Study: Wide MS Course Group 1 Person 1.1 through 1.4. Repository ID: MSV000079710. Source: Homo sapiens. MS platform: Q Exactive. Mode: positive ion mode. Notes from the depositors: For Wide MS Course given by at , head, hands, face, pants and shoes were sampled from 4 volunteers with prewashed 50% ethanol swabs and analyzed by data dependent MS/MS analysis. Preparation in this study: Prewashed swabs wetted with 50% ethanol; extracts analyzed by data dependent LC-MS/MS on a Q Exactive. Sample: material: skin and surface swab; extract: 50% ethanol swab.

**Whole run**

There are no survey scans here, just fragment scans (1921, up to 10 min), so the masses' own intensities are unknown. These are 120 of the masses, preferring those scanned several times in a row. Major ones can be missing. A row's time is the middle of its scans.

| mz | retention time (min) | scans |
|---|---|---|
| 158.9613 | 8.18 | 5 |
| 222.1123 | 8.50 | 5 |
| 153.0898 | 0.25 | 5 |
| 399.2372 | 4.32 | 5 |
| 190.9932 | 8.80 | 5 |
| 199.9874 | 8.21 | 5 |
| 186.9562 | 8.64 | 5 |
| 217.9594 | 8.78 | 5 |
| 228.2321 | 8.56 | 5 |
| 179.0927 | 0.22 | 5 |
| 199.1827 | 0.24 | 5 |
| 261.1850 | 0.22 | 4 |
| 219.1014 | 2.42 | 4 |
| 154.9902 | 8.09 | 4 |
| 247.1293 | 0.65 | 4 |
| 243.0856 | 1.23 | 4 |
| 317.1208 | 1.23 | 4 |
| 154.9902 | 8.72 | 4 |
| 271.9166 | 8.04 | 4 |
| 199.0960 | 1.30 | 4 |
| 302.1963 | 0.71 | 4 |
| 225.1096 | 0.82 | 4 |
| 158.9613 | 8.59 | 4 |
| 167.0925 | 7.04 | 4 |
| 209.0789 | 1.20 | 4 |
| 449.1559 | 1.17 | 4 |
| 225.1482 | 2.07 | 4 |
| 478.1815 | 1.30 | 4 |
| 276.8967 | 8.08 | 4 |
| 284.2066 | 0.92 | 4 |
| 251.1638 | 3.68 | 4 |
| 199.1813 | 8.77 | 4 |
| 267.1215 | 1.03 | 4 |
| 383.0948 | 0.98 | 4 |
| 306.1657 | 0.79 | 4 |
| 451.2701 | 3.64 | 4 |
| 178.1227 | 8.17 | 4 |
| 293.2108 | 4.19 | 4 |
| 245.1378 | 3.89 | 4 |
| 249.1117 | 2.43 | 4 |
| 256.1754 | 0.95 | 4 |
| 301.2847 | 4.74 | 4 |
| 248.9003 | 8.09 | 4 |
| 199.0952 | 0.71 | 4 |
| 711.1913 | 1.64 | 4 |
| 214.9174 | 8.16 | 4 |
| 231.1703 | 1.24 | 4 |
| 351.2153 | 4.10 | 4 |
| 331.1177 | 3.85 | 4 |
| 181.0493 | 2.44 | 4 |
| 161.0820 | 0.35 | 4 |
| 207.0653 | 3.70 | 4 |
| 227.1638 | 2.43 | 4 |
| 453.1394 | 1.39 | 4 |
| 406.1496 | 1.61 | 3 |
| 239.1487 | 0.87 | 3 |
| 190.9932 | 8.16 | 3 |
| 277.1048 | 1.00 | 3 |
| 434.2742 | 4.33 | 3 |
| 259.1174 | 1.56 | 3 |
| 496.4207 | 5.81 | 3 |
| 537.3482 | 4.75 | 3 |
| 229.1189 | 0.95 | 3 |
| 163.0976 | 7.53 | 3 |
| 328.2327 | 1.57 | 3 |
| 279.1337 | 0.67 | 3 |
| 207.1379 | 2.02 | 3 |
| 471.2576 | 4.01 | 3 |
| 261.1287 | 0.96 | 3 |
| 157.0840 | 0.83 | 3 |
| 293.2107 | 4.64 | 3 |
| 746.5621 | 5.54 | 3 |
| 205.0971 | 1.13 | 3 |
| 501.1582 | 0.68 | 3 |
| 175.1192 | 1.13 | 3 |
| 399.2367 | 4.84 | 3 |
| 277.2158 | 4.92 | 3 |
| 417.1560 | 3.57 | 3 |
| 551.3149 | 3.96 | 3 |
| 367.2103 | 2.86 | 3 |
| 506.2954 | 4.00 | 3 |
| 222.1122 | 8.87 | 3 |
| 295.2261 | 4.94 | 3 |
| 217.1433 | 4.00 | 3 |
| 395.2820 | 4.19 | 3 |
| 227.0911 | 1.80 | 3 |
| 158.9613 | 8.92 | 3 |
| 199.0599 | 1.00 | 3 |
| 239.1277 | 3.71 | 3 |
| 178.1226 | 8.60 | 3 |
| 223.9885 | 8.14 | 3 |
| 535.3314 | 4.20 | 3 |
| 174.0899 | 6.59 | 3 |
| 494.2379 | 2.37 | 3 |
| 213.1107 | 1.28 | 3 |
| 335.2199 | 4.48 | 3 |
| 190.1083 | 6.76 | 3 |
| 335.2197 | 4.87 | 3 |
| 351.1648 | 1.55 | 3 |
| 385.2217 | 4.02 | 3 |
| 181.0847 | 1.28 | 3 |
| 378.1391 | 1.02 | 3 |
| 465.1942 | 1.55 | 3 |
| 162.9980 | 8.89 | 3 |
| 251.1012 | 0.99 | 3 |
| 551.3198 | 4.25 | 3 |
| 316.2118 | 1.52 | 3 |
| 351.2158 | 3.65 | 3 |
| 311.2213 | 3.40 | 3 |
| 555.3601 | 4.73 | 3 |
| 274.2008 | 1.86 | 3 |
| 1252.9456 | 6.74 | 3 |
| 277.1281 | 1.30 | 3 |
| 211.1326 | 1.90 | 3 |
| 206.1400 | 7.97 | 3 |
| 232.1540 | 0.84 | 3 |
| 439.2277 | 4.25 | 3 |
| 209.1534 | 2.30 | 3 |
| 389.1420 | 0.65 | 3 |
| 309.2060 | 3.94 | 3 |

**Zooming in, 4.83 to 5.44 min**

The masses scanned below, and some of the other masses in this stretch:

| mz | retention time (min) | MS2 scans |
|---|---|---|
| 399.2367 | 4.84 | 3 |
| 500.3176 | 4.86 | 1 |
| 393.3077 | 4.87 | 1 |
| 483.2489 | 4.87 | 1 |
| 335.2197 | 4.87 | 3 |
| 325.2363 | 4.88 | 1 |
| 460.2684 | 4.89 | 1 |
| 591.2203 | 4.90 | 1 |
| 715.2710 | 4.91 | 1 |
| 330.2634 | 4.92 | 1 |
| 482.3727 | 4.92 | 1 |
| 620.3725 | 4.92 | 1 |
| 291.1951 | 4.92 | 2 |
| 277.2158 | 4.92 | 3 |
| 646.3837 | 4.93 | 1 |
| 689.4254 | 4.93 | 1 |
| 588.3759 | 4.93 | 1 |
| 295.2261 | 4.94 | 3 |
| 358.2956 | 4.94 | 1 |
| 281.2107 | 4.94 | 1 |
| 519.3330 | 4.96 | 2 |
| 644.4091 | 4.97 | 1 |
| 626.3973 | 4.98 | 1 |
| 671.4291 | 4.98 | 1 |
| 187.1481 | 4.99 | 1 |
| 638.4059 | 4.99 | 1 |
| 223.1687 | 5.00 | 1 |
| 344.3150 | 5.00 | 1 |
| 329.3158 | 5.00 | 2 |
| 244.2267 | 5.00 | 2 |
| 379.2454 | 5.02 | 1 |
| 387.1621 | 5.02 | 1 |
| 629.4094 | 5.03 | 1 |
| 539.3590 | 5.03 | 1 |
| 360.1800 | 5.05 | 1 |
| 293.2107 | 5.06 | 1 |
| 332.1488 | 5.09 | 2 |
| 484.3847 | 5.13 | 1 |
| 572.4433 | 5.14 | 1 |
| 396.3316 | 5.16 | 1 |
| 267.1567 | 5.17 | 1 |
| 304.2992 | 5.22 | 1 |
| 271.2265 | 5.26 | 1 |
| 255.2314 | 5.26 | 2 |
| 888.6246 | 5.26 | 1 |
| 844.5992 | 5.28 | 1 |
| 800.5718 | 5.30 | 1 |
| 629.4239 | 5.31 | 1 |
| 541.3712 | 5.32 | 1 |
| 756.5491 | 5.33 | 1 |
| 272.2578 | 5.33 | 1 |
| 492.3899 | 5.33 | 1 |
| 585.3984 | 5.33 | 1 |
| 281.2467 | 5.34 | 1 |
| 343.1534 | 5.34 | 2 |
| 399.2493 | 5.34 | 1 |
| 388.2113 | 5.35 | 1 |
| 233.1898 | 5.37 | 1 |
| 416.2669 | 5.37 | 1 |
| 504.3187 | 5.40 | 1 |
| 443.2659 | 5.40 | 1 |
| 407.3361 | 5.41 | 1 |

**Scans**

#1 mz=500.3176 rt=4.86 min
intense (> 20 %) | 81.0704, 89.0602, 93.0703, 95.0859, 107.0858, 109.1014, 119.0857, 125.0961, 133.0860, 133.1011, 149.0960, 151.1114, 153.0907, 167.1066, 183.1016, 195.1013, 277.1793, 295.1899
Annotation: Low-mass fragments fit 151.1114 C10H15O+, 149.0960 C10H13O+, 133.1011 C10H13+, 133.0860 C6H13O3+, 125.0961 C8H13O+, 119.0857 C9H11+, 109.1014 C8H13+, 107.0858 C8H11+, 95.0859 C7H11+, 93.0703 C7H9+, 89.0602 C4H9O2+, 81.0704 C6H9+. No formula scored well. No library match.

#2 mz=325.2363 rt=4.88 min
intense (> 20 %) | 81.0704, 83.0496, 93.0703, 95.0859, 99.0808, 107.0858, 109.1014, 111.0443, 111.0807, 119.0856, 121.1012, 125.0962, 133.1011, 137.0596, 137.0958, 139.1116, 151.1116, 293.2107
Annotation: Tentative composition C19H33O4+. Estimated probability 0.74.
Peaks: m/z 81.0704 C6H9+ | m/z 83.0496 C5H7O+ | m/z 93.0703 C7H9+ | m/z 95.0859 C7H11+ | m/z 99.0808 C6H11O+ | m/z 107.0858 C8H11+ | m/z 109.1014 C8H13+ | m/z 111.0443 C6H7O2+ | m/z 111.0807 C7H11O+ | m/z 119.0856 C9H11+ | m/z 121.1012 C9H13+ | m/z 125.0962 C8H13O+ | m/z 133.1011 C10H13+ | m/z 137.0596 C8H9O2+ | m/z 137.0958 C9H13O+ | m/z 139.1116 C9H15O+ | m/z 151.1116 C10H15O+ | m/z 293.2107 C18H29O3+ (CH4O lost)

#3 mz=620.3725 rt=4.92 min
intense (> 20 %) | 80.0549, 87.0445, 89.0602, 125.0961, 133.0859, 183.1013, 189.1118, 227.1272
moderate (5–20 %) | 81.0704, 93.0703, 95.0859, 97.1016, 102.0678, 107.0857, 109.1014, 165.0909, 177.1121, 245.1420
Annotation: Low-mass fragments fit 133.0859 C6H13O3+, 125.0961 C8H13O+, 109.1014 C8H13+, 107.0857 C8H11+, 97.1016 C7H13+, 95.0859 C7H11+, 93.0703 C7H9+, 89.0602 C4H9O2+, 87.0445 C4H7O2+, 81.0704 C6H9+. No formula scored well. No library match.

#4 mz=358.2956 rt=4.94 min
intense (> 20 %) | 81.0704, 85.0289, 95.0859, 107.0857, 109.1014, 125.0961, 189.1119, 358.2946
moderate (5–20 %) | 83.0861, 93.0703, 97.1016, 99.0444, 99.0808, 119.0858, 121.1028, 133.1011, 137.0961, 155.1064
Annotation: Ion formula C20H40NO4+; adduct and structure open. Estimated probability 0.93. Likely class: Fatty Acyls.
Peaks: m/z 81.0704 C6H9+ | m/z 83.0861 C6H11+ | m/z 85.0289 C4H5O2+ | m/z 93.0703 C7H9+ | m/z 95.0859 C7H11+ | m/z 97.1016 C7H13+ | m/z 99.0444 C5H7O2+ | m/z 99.0808 C6H11O+ | m/z 107.0857 C8H11+ | m/z 109.1014 C8H13+ | m/z 119.0858 C9H11+ | m/z 125.0961 C8H13O+ | m/z 133.1011 C10H13+ | m/z 137.0961 C9H13O+ | m/z 155.1064 C9H15O2+ | m/z 189.1119 C9H17O4+ | m/z 358.2946 C20H40NO4+ precursor

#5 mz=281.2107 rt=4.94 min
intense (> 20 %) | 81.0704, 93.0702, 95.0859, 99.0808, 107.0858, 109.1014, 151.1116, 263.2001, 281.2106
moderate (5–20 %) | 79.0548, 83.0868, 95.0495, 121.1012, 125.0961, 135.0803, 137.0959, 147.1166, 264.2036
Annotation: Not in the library, but it fragments like 8-[3-oxo-2-[(E)-pent-2-enyl]cyclopenten-1-yl]octanoic acid (CCC=CCC1=C(CCCCCCCC(=O)O)CCC1=O) offset by -12.0000 = -C. (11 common, 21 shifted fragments) Likely C17H28O3, observed as [M+H]+. The link is tentative.
Peaks: m/z 79.0548 C6H7+ | m/z 81.0704 C6H9+ | m/z 93.0702 C7H9+ | m/z 95.0495 C6H7O+ | m/z 95.0859 C7H11+ | m/z 107.0858 C8H11+ | m/z 109.1014 C8H13+ | m/z 121.1012 C9H13+ | m/z 125.0961 C8H13O+ | m/z 135.0803 C9H11O+ | m/z 137.0959 C9H13O+ | m/z 147.1166 C11H15+ | m/z 151.1116 C10H15O+ | m/z 263.2001 C17H27O2+ (H2O lost) | m/z 281.2106 C17H29O3+ precursor

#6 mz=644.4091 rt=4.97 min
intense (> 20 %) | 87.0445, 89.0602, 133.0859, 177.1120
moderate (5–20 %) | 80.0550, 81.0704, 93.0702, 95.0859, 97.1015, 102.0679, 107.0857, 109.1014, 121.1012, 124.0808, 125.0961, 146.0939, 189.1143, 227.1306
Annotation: Low-mass fragments fit 133.0859 C6H13O3+, 125.0961 C8H13O+, 121.1012 C9H13+, 109.1014 C8H13+, 107.0857 C8H11+, 97.1015 C7H13+, 95.0859 C7H11+, 93.0702 C7H9+, 89.0602 C4H9O2+, 87.0445 C4H7O2+, 81.0704 C6H9+. No formula scored well. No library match.

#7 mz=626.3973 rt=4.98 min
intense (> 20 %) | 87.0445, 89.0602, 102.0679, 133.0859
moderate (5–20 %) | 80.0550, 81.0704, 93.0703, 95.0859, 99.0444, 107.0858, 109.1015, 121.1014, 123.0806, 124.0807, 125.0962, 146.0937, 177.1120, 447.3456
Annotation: Low-mass fragments fit 133.0859 C6H13O3+, 125.0962 C8H13O+, 123.0806 C8H11O+, 121.1014 C9H13+, 109.1015 C8H13+, 107.0858 C8H11+, 99.0444 C5H7O2+, 95.0859 C7H11+, 93.0703 C7H9+, 89.0602 C4H9O2+, 87.0445 C4H7O2+, 81.0704 C6H9+. No formula scored well. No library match.

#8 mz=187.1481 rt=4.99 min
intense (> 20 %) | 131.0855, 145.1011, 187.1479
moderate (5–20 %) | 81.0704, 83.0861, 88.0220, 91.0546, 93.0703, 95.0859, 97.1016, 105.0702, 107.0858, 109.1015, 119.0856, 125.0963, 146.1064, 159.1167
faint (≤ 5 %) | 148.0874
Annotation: Ion formula C14H19+; adduct and structure open. Estimated probability 1.00.
Peaks: m/z 81.0704 C6H9+ | m/z 83.0861 C6H11+ | m/z 91.0546 C7H7+ (C7H12 lost) | m/z 93.0703 C7H9+ (C7H10 lost) | m/z 95.0859 C7H11+ (C7H8 lost) | m/z 97.1016 C7H13+ (C7H6 lost) | m/z 105.0702 C8H9+ (C6H10 lost) | m/z 107.0858 C8H11+ (C6H8 lost) | m/z 109.1015 C8H13+ (C6H6 lost) | m/z 119.0856 C9H11+ (C5H8 lost) | m/z 131.0855 C10H11+ (C4H8 lost) | m/z 145.1011 C11H13+ (C3H6 lost) | m/z 159.1167 C12H15+ (C2H4 lost) | m/z 187.1479 C14H19+ precursor

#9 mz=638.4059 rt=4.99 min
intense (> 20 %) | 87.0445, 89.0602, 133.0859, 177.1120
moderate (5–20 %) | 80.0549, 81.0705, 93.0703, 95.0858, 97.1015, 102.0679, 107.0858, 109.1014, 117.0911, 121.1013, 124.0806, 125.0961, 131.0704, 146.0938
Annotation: Low-mass fragments fit 133.0859 C6H13O3+, 131.0704 C6H11O3+, 125.0961 C8H13O+, 121.1013 C9H13+, 117.0911 C6H13O2+, 109.1014 C8H13+, 107.0858 C8H11+, 97.1015 C7H13+, 95.0858 C7H11+, 93.0703 C7H9+, 89.0602 C4H9O2+, 87.0445 C4H7O2+, 81.0705 C6H9+. No formula scored well. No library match.

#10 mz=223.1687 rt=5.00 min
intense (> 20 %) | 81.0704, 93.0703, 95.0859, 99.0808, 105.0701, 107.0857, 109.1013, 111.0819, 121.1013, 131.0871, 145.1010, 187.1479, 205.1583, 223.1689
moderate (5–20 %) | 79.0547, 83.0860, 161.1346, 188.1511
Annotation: Ion C14H23O2+, likely [M+H]+ of C14H22O2; structure open. Estimated probability 0.74.
Peaks: m/z 79.0547 C6H7+ | m/z 81.0704 C6H9+ | m/z 83.0860 C6H11+ | m/z 93.0703 C7H9+ | m/z 95.0859 C7H11+ | m/z 99.0808 C6H11O+ | m/z 105.0701 C8H9+ | m/z 107.0857 C8H11+ | m/z 109.1013 C8H13+ | m/z 121.1013 C9H13+ | m/z 145.1010 C11H13+ | m/z 187.1479 C14H19+ (2 H2O lost) | m/z 205.1583 C14H21O+ (H2O lost) | m/z 223.1689 C14H23O2+ precursor

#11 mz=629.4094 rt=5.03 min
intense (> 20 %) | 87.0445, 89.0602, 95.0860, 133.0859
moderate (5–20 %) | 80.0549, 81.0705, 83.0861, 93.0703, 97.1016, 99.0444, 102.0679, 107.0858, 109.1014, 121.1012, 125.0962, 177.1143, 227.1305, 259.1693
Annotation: Low-mass fragments fit 133.0859 C6H13O3+, 125.0962 C8H13O+, 121.1012 C9H13+, 109.1014 C8H13+, 107.0858 C8H11+, 99.0444 C5H7O2+, 97.1016 C7H13+, 95.0860 C7H11+, 93.0703 C7H9+, 89.0602 C4H9O2+, 87.0445 C4H7O2+, 83.0861 C6H11+, 81.0705 C6H9+. No formula scored well. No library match.

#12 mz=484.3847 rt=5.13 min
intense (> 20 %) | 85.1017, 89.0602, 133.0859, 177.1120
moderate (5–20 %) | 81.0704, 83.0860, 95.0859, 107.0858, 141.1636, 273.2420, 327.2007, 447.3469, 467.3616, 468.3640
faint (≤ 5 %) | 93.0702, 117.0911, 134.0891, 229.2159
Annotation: Ion C24H54NO8+, likely [M+NH4]+ of C24H50O8; structure open. Estimated probability 0.99. Likely class: Organooxygen compounds.
Possible structures for C24H50O8 [M+NH4]+ (probability): 50% CCCCCCCCCCOCCOCCOCCOCCOCCOCCOCCO | 50% other
Peaks: m/z 81.0704 C6H9+ | m/z 83.0860 C6H11+ | m/z 85.1017 C6H13+ | m/z 89.0602 C4H9O2+ | m/z 93.0702 C7H9+ | m/z 95.0859 C7H11+ | m/z 107.0858 C8H11+ | m/z 117.0911 C6H13O2+ | m/z 133.0859 C6H13O3+ | m/z 141.1636 C10H21+ | m/z 177.1120 C8H17O4+ | m/z 229.2159 C14H29O2+ | m/z 327.2007 C14H31O8+

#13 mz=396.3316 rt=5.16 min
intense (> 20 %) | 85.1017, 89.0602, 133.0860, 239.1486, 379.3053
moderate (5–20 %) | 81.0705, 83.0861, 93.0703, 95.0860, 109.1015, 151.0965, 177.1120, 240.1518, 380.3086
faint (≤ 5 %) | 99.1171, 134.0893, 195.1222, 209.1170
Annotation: Ion C20H46NO6+, likely [M+NH4]+ of C20H42O6; structure open. Estimated probability 0.94. Likely class: Organooxygen compounds.
Possible structures for C20H42O6 [M+NH4]+ (probability): 52% 2-[2-[2-[2-(2-decoxyethoxy)ethoxy]ethoxy]ethoxy]ethanol, CCCCCCCCCCOCCOCCOCCOCCOCCO | 6% CCCCC(C)CCCCOCCOCCOCCOCCOCCO | 5% CCCCCCC(C)CCOCCOCCOCCOCCOCCO | 4% CC(C)CCCCCCCOCCOCCOCCOCCOCCO | 4% CCCCCC(C)CCCOCCOCCOCCOCCOCCO | 29% other
Peaks: m/z 81.0705 C6H9+ | m/z 83.0861 C6H11+ | m/z 85.1017 C6H13+ | m/z 89.0602 C4H9O2+ | m/z 93.0703 C7H9+ | m/z 95.0860 C7H11+ | m/z 99.1171 C7H15+ | m/z 109.1015 C8H13+ | m/z 133.0860 C6H13O3+ | m/z 151.0965 C6H15O4+ | m/z 177.1120 C8H17O4+ | m/z 195.1222 C8H19O5+ | m/z 239.1486 C10H23O6+ | m/z 379.3053 C20H43O6+ (NH3 lost)

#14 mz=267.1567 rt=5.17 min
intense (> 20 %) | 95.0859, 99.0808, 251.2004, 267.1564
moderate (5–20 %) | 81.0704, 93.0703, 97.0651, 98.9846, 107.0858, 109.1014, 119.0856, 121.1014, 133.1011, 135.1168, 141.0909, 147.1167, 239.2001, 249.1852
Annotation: Ion formula C13H24NaO4+; adduct and structure open. Estimated probability 0.98. Likely class: Fatty Acyls. Another ion of the same compound would help confirm this.
Peaks: m/z 81.0704 C6H9+ | m/z 93.0703 C7H9+ | m/z 95.0859 C7H11+ | m/z 97.0651 C6H9O+ | m/z 99.0808 C6H11O+ | m/z 107.0858 C8H11+ | m/z 109.1014 C8H13+ | m/z 119.0856 C9H11+ | m/z 121.1014 C9H13+ | m/z 133.1011 C10H13+ | m/z 135.1168 C10H15+ | m/z 141.0909 C8H13O2+ | m/z 147.1167 C11H15+ | m/z 267.1564 C13H24NaO4+ precursor

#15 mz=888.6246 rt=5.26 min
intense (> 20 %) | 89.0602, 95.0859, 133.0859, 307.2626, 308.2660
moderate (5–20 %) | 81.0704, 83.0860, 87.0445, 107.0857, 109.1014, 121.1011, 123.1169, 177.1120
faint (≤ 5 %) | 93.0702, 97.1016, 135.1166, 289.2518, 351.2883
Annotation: Low-mass fragments fit 133.0859 C6H13O3+, 123.1169 C9H15+, 121.1011 C9H13+, 109.1014 C8H13+, 107.0857 C8H11+, 95.0859 C7H11+, 89.0602 C4H9O2+, 87.0445 C4H7O2+, 83.0860 C6H11+, 81.0704 C6H9+. No formula scored well. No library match.

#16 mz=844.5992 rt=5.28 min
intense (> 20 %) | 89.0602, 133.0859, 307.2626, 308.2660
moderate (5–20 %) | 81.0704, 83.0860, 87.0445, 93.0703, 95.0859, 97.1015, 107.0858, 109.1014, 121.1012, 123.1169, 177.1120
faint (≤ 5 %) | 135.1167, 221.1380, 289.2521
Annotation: Low-mass fragments fit 133.0859 C6H13O3+, 123.1169 C9H15+, 121.1012 C9H13+, 109.1014 C8H13+, 107.0858 C8H11+, 97.1015 C7H13+, 95.0859 C7H11+, 93.0703 C7H9+, 89.0602 C4H9O2+, 87.0445 C4H7O2+, 83.0860 C6H11+, 81.0704 C6H9+. No formula scored well. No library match.

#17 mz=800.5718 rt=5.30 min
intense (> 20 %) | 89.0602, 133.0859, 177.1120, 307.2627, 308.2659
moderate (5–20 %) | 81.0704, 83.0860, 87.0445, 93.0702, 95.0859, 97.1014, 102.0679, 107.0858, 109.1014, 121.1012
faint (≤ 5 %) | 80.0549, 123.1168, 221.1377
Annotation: Low-mass fragments fit 133.0859 C6H13O3+, 121.1012 C9H13+, 109.1014 C8H13+, 107.0858 C8H11+, 97.1014 C7H13+, 95.0859 C7H11+, 93.0702 C7H9+, 89.0602 C4H9O2+, 87.0445 C4H7O2+, 83.0860 C6H11+, 81.0704 C6H9+. No formula scored well. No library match.

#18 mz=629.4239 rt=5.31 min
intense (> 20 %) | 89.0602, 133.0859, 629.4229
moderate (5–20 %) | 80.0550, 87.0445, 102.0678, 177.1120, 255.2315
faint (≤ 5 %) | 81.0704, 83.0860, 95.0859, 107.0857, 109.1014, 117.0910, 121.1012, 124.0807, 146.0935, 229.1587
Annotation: Low-mass fragments fit 133.0859 C6H13O3+, 121.1012 C9H13+, 117.0910 C6H13O2+, 109.1014 C8H13+, 107.0857 C8H11+, 95.0859 C7H11+, 89.0602 C4H9O2+, 87.0445 C4H7O2+, 83.0860 C6H11+, 81.0704 C6H9+. Formula candidates: C34H61O10+ 0.39. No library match.

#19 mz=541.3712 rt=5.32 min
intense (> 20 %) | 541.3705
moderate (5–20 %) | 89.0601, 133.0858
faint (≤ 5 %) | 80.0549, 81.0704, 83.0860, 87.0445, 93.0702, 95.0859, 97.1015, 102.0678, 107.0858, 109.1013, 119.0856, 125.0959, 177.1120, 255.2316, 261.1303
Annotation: Low-mass fragments fit 133.0858 C6H13O3+, 125.0959 C8H13O+, 119.0856 C9H11+, 109.1013 C8H13+, 107.0858 C8H11+, 97.1015 C7H13+, 95.0859 C7H11+, 93.0702 C7H9+, 89.0601 C4H9O2+, 87.0445 C4H7O2+, 83.0860 C6H11+, 81.0704 C6H9+. Formula candidates: C30H53O8+ 0.17; C28H54NaO8+ 0.10. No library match.

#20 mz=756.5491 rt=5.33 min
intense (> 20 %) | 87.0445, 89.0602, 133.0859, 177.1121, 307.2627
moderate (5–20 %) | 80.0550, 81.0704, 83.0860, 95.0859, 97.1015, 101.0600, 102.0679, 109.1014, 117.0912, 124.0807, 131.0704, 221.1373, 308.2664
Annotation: Low-mass fragments fit 133.0859 C6H13O3+, 131.0704 C6H11O3+, 117.0912 C6H13O2+, 109.1014 C8H13+, 101.0600 C5H9O2+, 97.1015 C7H13+, 95.0859 C7H11+, 89.0602 C4H9O2+, 87.0445 C4H7O2+, 83.0860 C6H11+, 81.0704 C6H9+. No formula scored well. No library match.

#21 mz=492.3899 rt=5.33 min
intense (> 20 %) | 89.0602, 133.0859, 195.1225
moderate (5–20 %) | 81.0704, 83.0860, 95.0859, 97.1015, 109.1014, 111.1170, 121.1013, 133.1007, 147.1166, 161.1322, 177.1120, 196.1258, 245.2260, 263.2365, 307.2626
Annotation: Ion C26H54NO7+, likely [M+NH4]+ of C26H50O7; structure open. Estimated probability 1.00. Likely class: Fatty Acyls.
Peaks: m/z 81.0704 C6H9+ | m/z 83.0860 C6H11+ | m/z 95.0859 C7H11+ | m/z 97.1015 C7H13+ | m/z 109.1014 C8H13+ | m/z 111.1170 C8H15+ | m/z 121.1013 C9H13+ | m/z 133.1007 C10H13+ | m/z 147.1166 C11H15+ | m/z 161.1322 C12H17+ | m/z 195.1225 C8H19O5+ | m/z 245.2260 C18H29+ | m/z 263.2365 C18H31O+

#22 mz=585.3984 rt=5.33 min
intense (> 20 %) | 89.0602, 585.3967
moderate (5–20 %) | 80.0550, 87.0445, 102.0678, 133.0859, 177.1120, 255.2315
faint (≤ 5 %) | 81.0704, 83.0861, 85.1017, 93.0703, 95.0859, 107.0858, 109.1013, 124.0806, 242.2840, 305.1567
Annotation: Tentative composition C30H58NaO9+. This spectrum alone may not be enough to confirm it. Estimated probability 0.51.
Possible structures for C30H58O9 [M+Na]+ (probability): 29% CCCCCCCCCCCCCCCCCC(=O)OCCOCCOCCOCCOCCOCC(=O)O | 71% other
Peaks: m/z 81.0704 C6H9+ | m/z 83.0861 C6H11+ | m/z 85.1017 C6H13+ | m/z 87.0445 C4H7O2+ | m/z 89.0602 C4H9O2+ | m/z 93.0703 C7H9+ | m/z 95.0859 C7H11+ | m/z 107.0858 C8H11+ | m/z 109.1013 C8H13+ | m/z 133.0859 C6H13O3+ | m/z 177.1120 C8H17O4+ | m/z 255.2315 C16H31O2+ | m/z 305.1567 C12H26NaO7+ | m/z 585.3967 C30H58NaO9+ precursor

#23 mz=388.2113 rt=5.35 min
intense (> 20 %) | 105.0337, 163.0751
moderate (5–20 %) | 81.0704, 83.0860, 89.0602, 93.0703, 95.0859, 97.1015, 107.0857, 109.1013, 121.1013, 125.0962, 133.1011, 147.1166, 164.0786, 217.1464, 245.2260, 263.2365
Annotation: Ion formula C22H30NO5+; adduct and structure open. Estimated probability 0.98.
Peaks: m/z 81.0704 C6H9+ | m/z 83.0860 C6H11+ | m/z 93.0703 C7H9+ | m/z 95.0859 C7H11+ | m/z 97.1015 C7H13+ | m/z 105.0337 C7H5O+ | m/z 107.0857 C8H11+ | m/z 109.1013 C8H13+ | m/z 121.1013 C9H13+ | m/z 125.0962 C8H13O+ | m/z 133.1011 C10H13+ | m/z 147.1166 C11H15+ | m/z 163.0751 C10H11O2+

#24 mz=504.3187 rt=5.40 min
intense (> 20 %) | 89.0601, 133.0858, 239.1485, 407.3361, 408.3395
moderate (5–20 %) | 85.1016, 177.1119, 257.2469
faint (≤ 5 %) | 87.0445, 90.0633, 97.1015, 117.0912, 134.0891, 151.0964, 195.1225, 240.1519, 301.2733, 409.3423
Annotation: Likely C12-alkyl-5-ethoxy-sulfate, CCCCCCCCCCCCOCCOCCOCCOCCOCCOS(=O)(=O)O or a close isomer (C22H46O9S, [M+NH4]+). Estimated probability 0.74. Likely class: Organic sulfuric acids and derivatives.
Peaks: m/z 85.1016 C6H13+ | m/z 89.0601 C4H9O2+ | m/z 97.1015 C7H13+ | m/z 133.0858 C6H13O3+ | m/z 151.0964 C6H15O4+ | m/z 177.1119 C8H17O4+ | m/z 239.1485 C10H23O6+ | m/z 257.2469 C16H33O2+ | m/z 407.3361 C22H47O6+ (H3NO3S lost)

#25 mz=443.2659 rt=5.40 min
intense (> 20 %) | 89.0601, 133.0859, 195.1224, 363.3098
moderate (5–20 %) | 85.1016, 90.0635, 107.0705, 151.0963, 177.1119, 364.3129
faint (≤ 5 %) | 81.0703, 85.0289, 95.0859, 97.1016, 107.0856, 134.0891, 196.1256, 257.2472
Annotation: Likely CCCCCCCCCCCCOCCOCCOCCOCCOS(=O)(=O)O or a close isomer (C20H42O8S, [M+H]+). Estimated probability 0.73. Likely class: Organic sulfuric acids and derivatives.
Peaks: m/z 85.0289 C4H5O2+ | m/z 85.1016 C6H13+ | m/z 89.0601 C4H9O2+ | m/z 97.1016 C7H13+ | m/z 107.0705 C4H11O3+ | m/z 133.0859 C6H13O3+ | m/z 151.0963 C6H15O4+ | m/z 177.1119 C8H17O4+ | m/z 195.1224 C8H19O5+ | m/z 363.3098 C20H43O5+ (SO3 lost)

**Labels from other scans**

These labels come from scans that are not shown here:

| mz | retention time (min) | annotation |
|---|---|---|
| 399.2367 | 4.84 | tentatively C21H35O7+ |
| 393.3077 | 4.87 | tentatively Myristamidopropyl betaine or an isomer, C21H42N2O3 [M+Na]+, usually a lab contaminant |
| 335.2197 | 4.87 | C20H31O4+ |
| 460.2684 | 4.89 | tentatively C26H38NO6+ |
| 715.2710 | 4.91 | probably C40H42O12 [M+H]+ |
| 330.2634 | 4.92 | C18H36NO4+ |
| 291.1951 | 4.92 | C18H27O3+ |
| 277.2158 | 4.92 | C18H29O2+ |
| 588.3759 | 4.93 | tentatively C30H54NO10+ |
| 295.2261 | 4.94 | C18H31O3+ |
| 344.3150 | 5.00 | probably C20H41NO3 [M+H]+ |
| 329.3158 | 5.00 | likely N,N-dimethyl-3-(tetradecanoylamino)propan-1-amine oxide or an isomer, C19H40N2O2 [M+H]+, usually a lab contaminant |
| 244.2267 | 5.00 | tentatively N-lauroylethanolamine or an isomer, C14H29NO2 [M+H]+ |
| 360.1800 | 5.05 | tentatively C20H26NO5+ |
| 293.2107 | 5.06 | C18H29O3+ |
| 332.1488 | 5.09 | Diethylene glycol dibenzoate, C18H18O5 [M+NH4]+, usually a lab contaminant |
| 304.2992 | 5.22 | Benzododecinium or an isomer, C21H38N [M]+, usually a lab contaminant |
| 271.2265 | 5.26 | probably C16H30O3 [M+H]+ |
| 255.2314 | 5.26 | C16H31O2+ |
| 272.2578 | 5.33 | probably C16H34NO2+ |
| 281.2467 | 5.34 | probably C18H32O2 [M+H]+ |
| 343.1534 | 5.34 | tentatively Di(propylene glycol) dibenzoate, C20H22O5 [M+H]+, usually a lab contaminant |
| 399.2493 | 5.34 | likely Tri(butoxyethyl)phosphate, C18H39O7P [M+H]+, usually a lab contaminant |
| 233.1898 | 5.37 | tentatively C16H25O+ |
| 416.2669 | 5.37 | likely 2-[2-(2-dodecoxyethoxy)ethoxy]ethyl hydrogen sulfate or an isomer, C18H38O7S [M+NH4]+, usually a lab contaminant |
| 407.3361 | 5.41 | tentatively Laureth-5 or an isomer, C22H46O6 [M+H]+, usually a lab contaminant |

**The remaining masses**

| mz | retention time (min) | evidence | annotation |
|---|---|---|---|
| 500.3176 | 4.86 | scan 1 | not assigned |
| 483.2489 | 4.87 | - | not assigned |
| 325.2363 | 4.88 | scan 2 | tentatively C19H33O4+ |
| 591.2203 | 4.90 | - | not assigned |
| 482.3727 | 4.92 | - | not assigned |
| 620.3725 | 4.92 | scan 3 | not assigned |
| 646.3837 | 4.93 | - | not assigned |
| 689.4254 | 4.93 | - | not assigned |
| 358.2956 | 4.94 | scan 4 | C20H40NO4+ |
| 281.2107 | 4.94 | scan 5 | probably C17H28O3 [M+H]+ |
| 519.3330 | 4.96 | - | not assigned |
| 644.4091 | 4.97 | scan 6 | not assigned |
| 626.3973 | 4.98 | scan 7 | not assigned |
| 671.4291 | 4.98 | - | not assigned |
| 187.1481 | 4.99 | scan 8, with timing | probably [M+H-2H2O]+ of the molecule that gives 223.1687 (C14H22O2) |
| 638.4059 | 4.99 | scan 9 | not assigned |
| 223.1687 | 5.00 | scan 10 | probably C14H22O2 [M+H]+ |
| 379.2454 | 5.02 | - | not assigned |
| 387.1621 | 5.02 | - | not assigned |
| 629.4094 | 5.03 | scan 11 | not assigned |
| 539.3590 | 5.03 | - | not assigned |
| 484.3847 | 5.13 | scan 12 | probably C24H50O8 [M+NH4]+ |
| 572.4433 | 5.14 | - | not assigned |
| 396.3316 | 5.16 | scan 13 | probably C20H42O6 [M+NH4]+ |
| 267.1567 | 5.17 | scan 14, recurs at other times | probably C13H24NaO4+ (perhaps background, or a peak's tail) |
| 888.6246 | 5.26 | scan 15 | not assigned |
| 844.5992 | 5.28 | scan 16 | not assigned |
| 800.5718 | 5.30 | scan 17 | not assigned |
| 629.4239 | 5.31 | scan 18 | not assigned |
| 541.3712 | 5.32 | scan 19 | not assigned |
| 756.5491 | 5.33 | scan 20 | not assigned |
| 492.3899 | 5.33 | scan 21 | probably C26H50O7 [M+NH4]+ |
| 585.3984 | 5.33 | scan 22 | tentatively C30H58NaO9+ |
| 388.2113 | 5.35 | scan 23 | C22H30NO5+ |
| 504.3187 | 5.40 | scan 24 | likely C12-alkyl-5-ethoxy-sulfate or an isomer, C22H46O9S [M+NH4]+, usually a lab contaminant |
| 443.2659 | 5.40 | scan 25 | likely CCCCCCCCCCCCOCCOCCOCCOCCOS(=O)(=O)O or an isomer, C20H42O8S [M+H]+, usually a lab contaminant |

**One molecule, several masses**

- At 5.00 min, 2 masses probably come from one molecule, C14H22O2: 223.1687 [M+H]+ and 187.1481 [M+H-2H2O]+.